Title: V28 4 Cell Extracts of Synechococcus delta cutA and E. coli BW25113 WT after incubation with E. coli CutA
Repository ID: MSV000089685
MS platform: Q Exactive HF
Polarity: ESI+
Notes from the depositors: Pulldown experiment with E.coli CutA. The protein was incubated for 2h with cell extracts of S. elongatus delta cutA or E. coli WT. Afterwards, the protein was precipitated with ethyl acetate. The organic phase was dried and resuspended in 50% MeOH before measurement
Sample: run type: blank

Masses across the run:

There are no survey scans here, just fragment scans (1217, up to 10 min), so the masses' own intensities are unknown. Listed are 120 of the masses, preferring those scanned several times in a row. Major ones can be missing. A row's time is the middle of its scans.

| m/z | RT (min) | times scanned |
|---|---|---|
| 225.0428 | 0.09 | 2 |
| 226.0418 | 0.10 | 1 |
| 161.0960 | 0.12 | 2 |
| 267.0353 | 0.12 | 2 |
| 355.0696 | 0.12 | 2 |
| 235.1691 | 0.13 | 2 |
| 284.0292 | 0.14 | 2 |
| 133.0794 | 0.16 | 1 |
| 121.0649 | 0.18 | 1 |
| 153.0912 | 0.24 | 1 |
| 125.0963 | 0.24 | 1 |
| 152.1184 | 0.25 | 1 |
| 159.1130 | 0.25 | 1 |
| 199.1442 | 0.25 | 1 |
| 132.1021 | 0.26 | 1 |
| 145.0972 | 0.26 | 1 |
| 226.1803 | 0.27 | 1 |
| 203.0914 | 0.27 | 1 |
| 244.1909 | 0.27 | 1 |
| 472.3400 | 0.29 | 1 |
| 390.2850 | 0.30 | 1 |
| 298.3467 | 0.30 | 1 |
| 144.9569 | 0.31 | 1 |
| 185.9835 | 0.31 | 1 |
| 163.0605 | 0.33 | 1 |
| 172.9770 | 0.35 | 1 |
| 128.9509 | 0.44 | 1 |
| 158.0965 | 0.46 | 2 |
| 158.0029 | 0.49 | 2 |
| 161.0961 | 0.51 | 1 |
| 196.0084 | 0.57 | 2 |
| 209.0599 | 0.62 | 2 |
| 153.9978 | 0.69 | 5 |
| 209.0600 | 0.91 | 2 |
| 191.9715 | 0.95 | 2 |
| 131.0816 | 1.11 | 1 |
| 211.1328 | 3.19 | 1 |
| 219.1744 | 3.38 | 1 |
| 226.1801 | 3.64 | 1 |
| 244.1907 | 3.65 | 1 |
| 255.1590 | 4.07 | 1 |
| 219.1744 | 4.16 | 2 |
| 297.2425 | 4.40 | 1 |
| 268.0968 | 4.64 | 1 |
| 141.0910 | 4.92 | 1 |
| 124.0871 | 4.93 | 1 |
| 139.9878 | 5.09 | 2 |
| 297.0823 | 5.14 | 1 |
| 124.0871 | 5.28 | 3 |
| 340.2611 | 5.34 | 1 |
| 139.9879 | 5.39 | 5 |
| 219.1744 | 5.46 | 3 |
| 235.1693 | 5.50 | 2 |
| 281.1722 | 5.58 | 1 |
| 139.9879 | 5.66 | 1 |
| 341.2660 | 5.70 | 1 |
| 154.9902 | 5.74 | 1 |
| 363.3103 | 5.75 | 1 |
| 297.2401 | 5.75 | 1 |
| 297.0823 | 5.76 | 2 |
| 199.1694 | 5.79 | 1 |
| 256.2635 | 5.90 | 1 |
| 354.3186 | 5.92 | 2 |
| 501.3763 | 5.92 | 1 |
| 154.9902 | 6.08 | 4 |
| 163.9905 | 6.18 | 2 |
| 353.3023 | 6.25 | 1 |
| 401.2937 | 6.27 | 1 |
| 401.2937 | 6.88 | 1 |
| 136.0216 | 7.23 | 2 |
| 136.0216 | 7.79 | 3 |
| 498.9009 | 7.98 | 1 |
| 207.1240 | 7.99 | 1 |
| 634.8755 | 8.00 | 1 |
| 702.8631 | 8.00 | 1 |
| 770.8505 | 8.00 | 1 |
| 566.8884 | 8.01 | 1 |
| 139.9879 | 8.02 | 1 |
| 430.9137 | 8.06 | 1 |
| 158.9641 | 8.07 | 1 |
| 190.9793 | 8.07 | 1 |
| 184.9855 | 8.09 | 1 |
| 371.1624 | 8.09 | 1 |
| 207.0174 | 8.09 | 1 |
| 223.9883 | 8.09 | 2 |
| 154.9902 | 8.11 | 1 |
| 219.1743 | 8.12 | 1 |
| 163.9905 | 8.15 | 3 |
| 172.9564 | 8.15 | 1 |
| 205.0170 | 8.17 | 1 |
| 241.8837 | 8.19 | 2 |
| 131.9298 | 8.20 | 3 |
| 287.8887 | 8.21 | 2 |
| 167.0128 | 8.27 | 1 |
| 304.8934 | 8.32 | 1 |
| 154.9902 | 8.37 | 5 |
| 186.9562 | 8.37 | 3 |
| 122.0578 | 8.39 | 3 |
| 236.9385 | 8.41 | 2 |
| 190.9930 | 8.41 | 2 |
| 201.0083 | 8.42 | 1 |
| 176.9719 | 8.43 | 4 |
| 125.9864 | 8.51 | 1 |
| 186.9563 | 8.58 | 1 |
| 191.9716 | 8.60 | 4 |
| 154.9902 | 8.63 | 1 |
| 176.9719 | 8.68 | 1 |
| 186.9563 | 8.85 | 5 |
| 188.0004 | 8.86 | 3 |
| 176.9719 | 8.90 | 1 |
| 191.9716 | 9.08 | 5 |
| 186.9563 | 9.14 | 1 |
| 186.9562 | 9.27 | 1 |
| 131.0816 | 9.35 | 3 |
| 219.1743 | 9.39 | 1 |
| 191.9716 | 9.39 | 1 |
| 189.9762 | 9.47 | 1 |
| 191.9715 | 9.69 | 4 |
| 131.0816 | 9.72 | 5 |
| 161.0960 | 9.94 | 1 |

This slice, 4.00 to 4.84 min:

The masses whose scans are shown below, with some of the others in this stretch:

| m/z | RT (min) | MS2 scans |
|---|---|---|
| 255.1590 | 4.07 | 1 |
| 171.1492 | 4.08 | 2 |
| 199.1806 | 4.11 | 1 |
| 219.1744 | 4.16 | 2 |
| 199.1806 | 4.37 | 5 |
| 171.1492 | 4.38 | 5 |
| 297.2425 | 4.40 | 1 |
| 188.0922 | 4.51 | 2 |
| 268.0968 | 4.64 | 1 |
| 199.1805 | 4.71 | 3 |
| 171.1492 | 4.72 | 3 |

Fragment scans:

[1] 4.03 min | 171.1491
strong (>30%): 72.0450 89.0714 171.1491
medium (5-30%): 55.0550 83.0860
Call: Fragment formulas: 89.0714 C3H9N2O+, 83.0860 C6H11+, 72.0450 C3H6NO+. C9H19N2O+; most likely C9H18N2O as [M+H]+. No structure assigned.
Candidates for C9H18N2O [M+H]+, with the chance of each:
- 3-Cyclohexyl-1,1-dimethylurea, CN(C)C(=O)NC1CCCCC1 (0.28)
- other (0.72)

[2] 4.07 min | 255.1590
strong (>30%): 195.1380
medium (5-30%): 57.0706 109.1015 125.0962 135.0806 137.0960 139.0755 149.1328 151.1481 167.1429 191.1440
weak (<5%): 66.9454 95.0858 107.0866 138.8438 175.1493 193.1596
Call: Fragment formulas: 195.1380 C12H19O2+, 109.1015 C8H13+. C14H23O4+; most likely C14H22O4 as [M+H]+. No structure assigned.

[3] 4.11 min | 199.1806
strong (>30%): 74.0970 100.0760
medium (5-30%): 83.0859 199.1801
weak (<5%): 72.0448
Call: Assigned ions: 100.0760 C5H10NO+, 83.0859 C6H11+, 74.0970 C4H12N+, 72.0448 C3H6NO+. C11H23N2O+; most likely C11H22N2O as [M+H]+. No structure assigned. Class: Organic carbonic acids and derivatives.
Candidates for C11H22N2O [M+H]+, with the chance of each:
- 3-cyclohexyl-1,1-diethylurea, CCN(CC)C(=O)NC1CCCCC1 (0.20)
- other (0.80)

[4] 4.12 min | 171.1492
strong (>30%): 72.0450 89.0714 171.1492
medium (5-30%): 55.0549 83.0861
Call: Fragment formulas: 89.0714 C3H9N2O+, 83.0861 C6H11+, 72.0450 C3H6NO+, 55.0549 C4H7+. C9H19N2O+; most likely C9H18N2O as [M+H]+. No structure assigned.
Candidates for C9H18N2O [M+H]+, with the chance of each:
- 3-Cyclohexyl-1,1-dimethylurea, CN(C)C(=O)NC1CCCCC1 (0.28)
- other (0.72)

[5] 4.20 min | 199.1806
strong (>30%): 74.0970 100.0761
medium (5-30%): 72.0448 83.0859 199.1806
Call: Fragments: 100.0761 C5H10NO+, 74.0970 C4H12N+. C11H23N2O+; most likely C11H22N2O as [M+H]+. No structure assigned. Class: Organic carbonic acids and derivatives.
Candidates for C11H22N2O [M+H]+, with the chance of each:
- 3-cyclohexyl-1,1-diethylurea, CCN(CC)C(=O)NC1CCCCC1 (0.20)
- other (0.80)

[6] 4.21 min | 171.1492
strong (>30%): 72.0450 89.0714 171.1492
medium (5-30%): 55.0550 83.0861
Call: Fragments: 89.0714 C3H9N2O+, 83.0861 C6H11+, 72.0450 C3H6NO+. C9H19N2O+; most likely C9H18N2O as [M+H]+. No structure assigned.
Candidates for C9H18N2O [M+H]+, with the chance of each:
- 3-Cyclohexyl-1,1-dimethylurea, CN(C)C(=O)NC1CCCCC1 (0.28)
- other (0.72)

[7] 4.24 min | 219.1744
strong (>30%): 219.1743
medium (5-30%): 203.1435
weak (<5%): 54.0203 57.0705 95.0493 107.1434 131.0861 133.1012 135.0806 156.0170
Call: Assigned ions: 203.1435 C14H19O+, 135.0806 C9H11O+, 133.1012 C10H13+, 131.0861 C10H11+. Ion formula C15H23O+; adduct and structure open.
Candidates for C15H22O [M+H]+, with the chance of each:
- 1-(4-heptylphenyl)ethanone, CCCCCCCc1ccc(C(C)=O)cc1 (0.14)
- 3,5-Di-tert-butylbenzaldehyde, CC(C)(C)c1cc(C=O)cc(C(C)(C)C)c1 (0.04)
- other (0.82)

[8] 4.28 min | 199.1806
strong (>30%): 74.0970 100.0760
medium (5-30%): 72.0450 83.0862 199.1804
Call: C11H23N2O+; most likely C11H22N2O as [M+H]+. No structure assigned. Class: Organic carbonic acids and derivatives.
Candidates for C11H22N2O [M+H]+, with the chance of each:
- 3-cyclohexyl-1,1-diethylurea, CCN(CC)C(=O)NC1CCCCC1 (0.20)
- other (0.80)

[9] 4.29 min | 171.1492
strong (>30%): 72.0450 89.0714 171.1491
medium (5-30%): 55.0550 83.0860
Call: Fragment formulas: 89.0714 C3H9N2O+, 83.0860 C6H11+, 72.0450 C3H6NO+, 55.0550 C4H7+. C9H19N2O+; most likely C9H18N2O as [M+H]+. No structure assigned.
Candidates for C9H18N2O [M+H]+, with the chance of each:
- 3-Cyclohexyl-1,1-dimethylurea, CN(C)C(=O)NC1CCCCC1 (0.28)
- other (0.72)

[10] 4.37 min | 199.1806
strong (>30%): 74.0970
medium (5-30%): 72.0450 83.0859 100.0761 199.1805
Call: Assigned ions: 100.0761 C5H10NO+, 74.0970 C4H12N+, 72.0450 C3H6NO+. C11H23N2O+; most likely C11H22N2O as [M+H]+. No structure assigned. Class: Organic carbonic acids and derivatives.
Candidates for C11H22N2O [M+H]+, with the chance of each:
- 3-cyclohexyl-1,1-diethylurea, CCN(CC)C(=O)NC1CCCCC1 (0.20)
- other (0.80)

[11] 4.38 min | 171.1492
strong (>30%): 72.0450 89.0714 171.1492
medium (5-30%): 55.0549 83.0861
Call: Fragments: 89.0714 C3H9N2O+, 83.0861 C6H11+, 72.0450 C3H6NO+, 55.0549 C4H7+. C9H19N2O+; most likely C9H18N2O as [M+H]+. No structure assigned.
Candidates for C9H18N2O [M+H]+, with the chance of each:
- 3-Cyclohexyl-1,1-dimethylurea, CN(C)C(=O)NC1CCCCC1 (0.28)
- other (0.72)

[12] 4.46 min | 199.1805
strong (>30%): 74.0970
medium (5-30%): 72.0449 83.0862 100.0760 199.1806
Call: Assigned ions: 100.0760 C5H10NO+, 74.0970 C4H12N+. C11H23N2O+; most likely C11H22N2O as [M+H]+. No structure assigned. Class: Organic carbonic acids and derivatives.
Candidates for C11H22N2O [M+H]+, with the chance of each:
- 3-cyclohexyl-1,1-diethylurea, CCN(CC)C(=O)NC1CCCCC1 (0.20)
- other (0.80)

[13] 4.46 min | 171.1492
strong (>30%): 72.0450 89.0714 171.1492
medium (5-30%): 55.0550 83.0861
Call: Peaks explained: 89.0714 C3H9N2O+, 83.0861 C6H11+, 72.0450 C3H6NO+, 55.0550 C4H7+. C9H19N2O+; most likely C9H18N2O as [M+H]+. No structure assigned.
Candidates for C9H18N2O [M+H]+, with the chance of each:
- 3-Cyclohexyl-1,1-dimethylurea, CN(C)C(=O)NC1CCCCC1 (0.28)
- other (0.72)

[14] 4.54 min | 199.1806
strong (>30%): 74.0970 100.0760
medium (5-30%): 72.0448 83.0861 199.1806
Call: C11H23N2O+; most likely C11H22N2O as [M+H]+. No structure assigned. Class: Organic carbonic acids and derivatives.
Candidates for C11H22N2O [M+H]+, with the chance of each:
- 3-cyclohexyl-1,1-diethylurea, CCN(CC)C(=O)NC1CCCCC1 (0.20)
- other (0.80)

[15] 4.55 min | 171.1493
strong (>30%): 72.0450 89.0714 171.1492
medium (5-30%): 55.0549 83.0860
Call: Assigned ions: 89.0714 C3H9N2O+, 72.0450 C3H6NO+. C9H19N2O+; most likely C9H18N2O as [M+H]+. No structure assigned.
Candidates for C9H18N2O [M+H]+, with the chance of each:
- 3-Cyclohexyl-1,1-dimethylurea, CN(C)C(=O)NC1CCCCC1 (0.28)
- other (0.72)

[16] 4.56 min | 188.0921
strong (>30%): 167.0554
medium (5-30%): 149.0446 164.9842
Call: Likely siloxane background ion.

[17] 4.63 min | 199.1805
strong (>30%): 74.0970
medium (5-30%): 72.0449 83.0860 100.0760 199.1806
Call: Peaks explained: 100.0760 C5H10NO+, 83.0860 C6H11+, 74.0970 C4H12N+, 72.0449 C3H6NO+. C11H23N2O+; most likely C11H22N2O as [M+H]+. No structure assigned. Class: Organic carbonic acids and derivatives.
Candidates for C11H22N2O [M+H]+, with the chance of each:
- 3-cyclohexyl-1,1-diethylurea, CCN(CC)C(=O)NC1CCCCC1 (0.20)
- other (0.80)

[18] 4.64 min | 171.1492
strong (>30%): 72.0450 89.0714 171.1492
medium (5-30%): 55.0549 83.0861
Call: Assigned product ions: 89.0714 C3H9N2O+, 72.0450 C3H6NO+. C9H19N2O+; most likely C9H18N2O as [M+H]+. No structure assigned.
Candidates for C9H18N2O [M+H]+, with the chance of each:
- 3-Cyclohexyl-1,1-dimethylurea, CN(C)C(=O)NC1CCCCC1 (0.28)
- other (0.72)

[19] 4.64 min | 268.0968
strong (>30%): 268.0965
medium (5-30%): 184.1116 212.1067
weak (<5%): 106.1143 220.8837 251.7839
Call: Fragments: 212.1067 C14H14NO+, 184.1116 C13H14N+. Ion formula C16H14NO3+; adduct and structure open.

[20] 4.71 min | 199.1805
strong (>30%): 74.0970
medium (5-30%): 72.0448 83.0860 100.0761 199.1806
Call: Assigned ions: 100.0761 C5H10NO+, 74.0970 C4H12N+. C11H23N2O+; most likely C11H22N2O as [M+H]+. No structure assigned. Class: Organic carbonic acids and derivatives.
Candidates for C11H22N2O [M+H]+, with the chance of each:
- 3-cyclohexyl-1,1-diethylurea, CCN(CC)C(=O)NC1CCCCC1 (0.20)
- other (0.80)

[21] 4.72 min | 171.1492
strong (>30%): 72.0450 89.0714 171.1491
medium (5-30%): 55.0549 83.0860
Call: Fragments: 89.0714 C3H9N2O+, 72.0450 C3H6NO+. C9H19N2O+; most likely C9H18N2O as [M+H]+. No structure assigned.
Candidates for C9H18N2O [M+H]+, with the chance of each:
- 3-Cyclohexyl-1,1-dimethylurea, CN(C)C(=O)NC1CCCCC1 (0.28)
- other (0.72)

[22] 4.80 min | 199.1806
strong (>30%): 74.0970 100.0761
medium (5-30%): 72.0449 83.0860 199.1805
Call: Assigned product ions: 100.0761 C5H10NO+, 83.0860 C6H11+, 74.0970 C4H12N+. C11H23N2O+; most likely C11H22N2O as [M+H]+. No structure assigned. Class: Organic carbonic acids and derivatives.
Candidates for C11H22N2O [M+H]+, with the chance of each:
- 3-cyclohexyl-1,1-diethylurea, CCN(CC)C(=O)NC1CCCCC1 (0.20)
- other (0.80)

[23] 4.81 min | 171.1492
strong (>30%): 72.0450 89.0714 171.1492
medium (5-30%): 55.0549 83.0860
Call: Assigned product ions: 89.0714 C3H9N2O+, 83.0860 C6H11+, 72.0450 C3H6NO+. C9H19N2O+; most likely C9H18N2O as [M+H]+. No structure assigned.
Candidates for C9H18N2O [M+H]+, with the chance of each:
- 3-Cyclohexyl-1,1-dimethylurea, CN(C)C(=O)NC1CCCCC1 (0.28)
- other (0.72)

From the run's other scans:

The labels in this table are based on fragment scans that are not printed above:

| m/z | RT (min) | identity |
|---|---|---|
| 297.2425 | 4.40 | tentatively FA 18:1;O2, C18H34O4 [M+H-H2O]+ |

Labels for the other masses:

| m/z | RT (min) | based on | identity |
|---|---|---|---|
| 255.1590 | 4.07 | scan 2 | probably C14H22O4 [M+H]+ |
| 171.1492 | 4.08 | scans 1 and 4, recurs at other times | probably C9H18N2O [M+H]+ (perhaps background, or a peak's tail) |
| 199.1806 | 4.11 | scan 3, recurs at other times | probably C11H22N2O [M+H]+ (perhaps background, or a peak's tail) |
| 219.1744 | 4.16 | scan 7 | C15H23O+ |
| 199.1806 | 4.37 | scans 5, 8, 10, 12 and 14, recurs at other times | probably C11H22N2O [M+H]+ (perhaps background, or a peak's tail) |
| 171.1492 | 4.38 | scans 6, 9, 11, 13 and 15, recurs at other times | probably C9H18N2O [M+H]+ (perhaps background, or a peak's tail) |
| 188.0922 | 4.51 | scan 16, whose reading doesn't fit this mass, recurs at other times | unlabelled (perhaps background, or a peak's tail) |
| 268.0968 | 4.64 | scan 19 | C16H14NO3+ |
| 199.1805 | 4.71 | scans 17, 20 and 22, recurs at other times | probably C11H22N2O [M+H]+ (perhaps background, or a peak's tail) |
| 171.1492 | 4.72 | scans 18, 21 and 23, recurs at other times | probably C9H18N2O [M+H]+ (perhaps background, or a peak's tail) |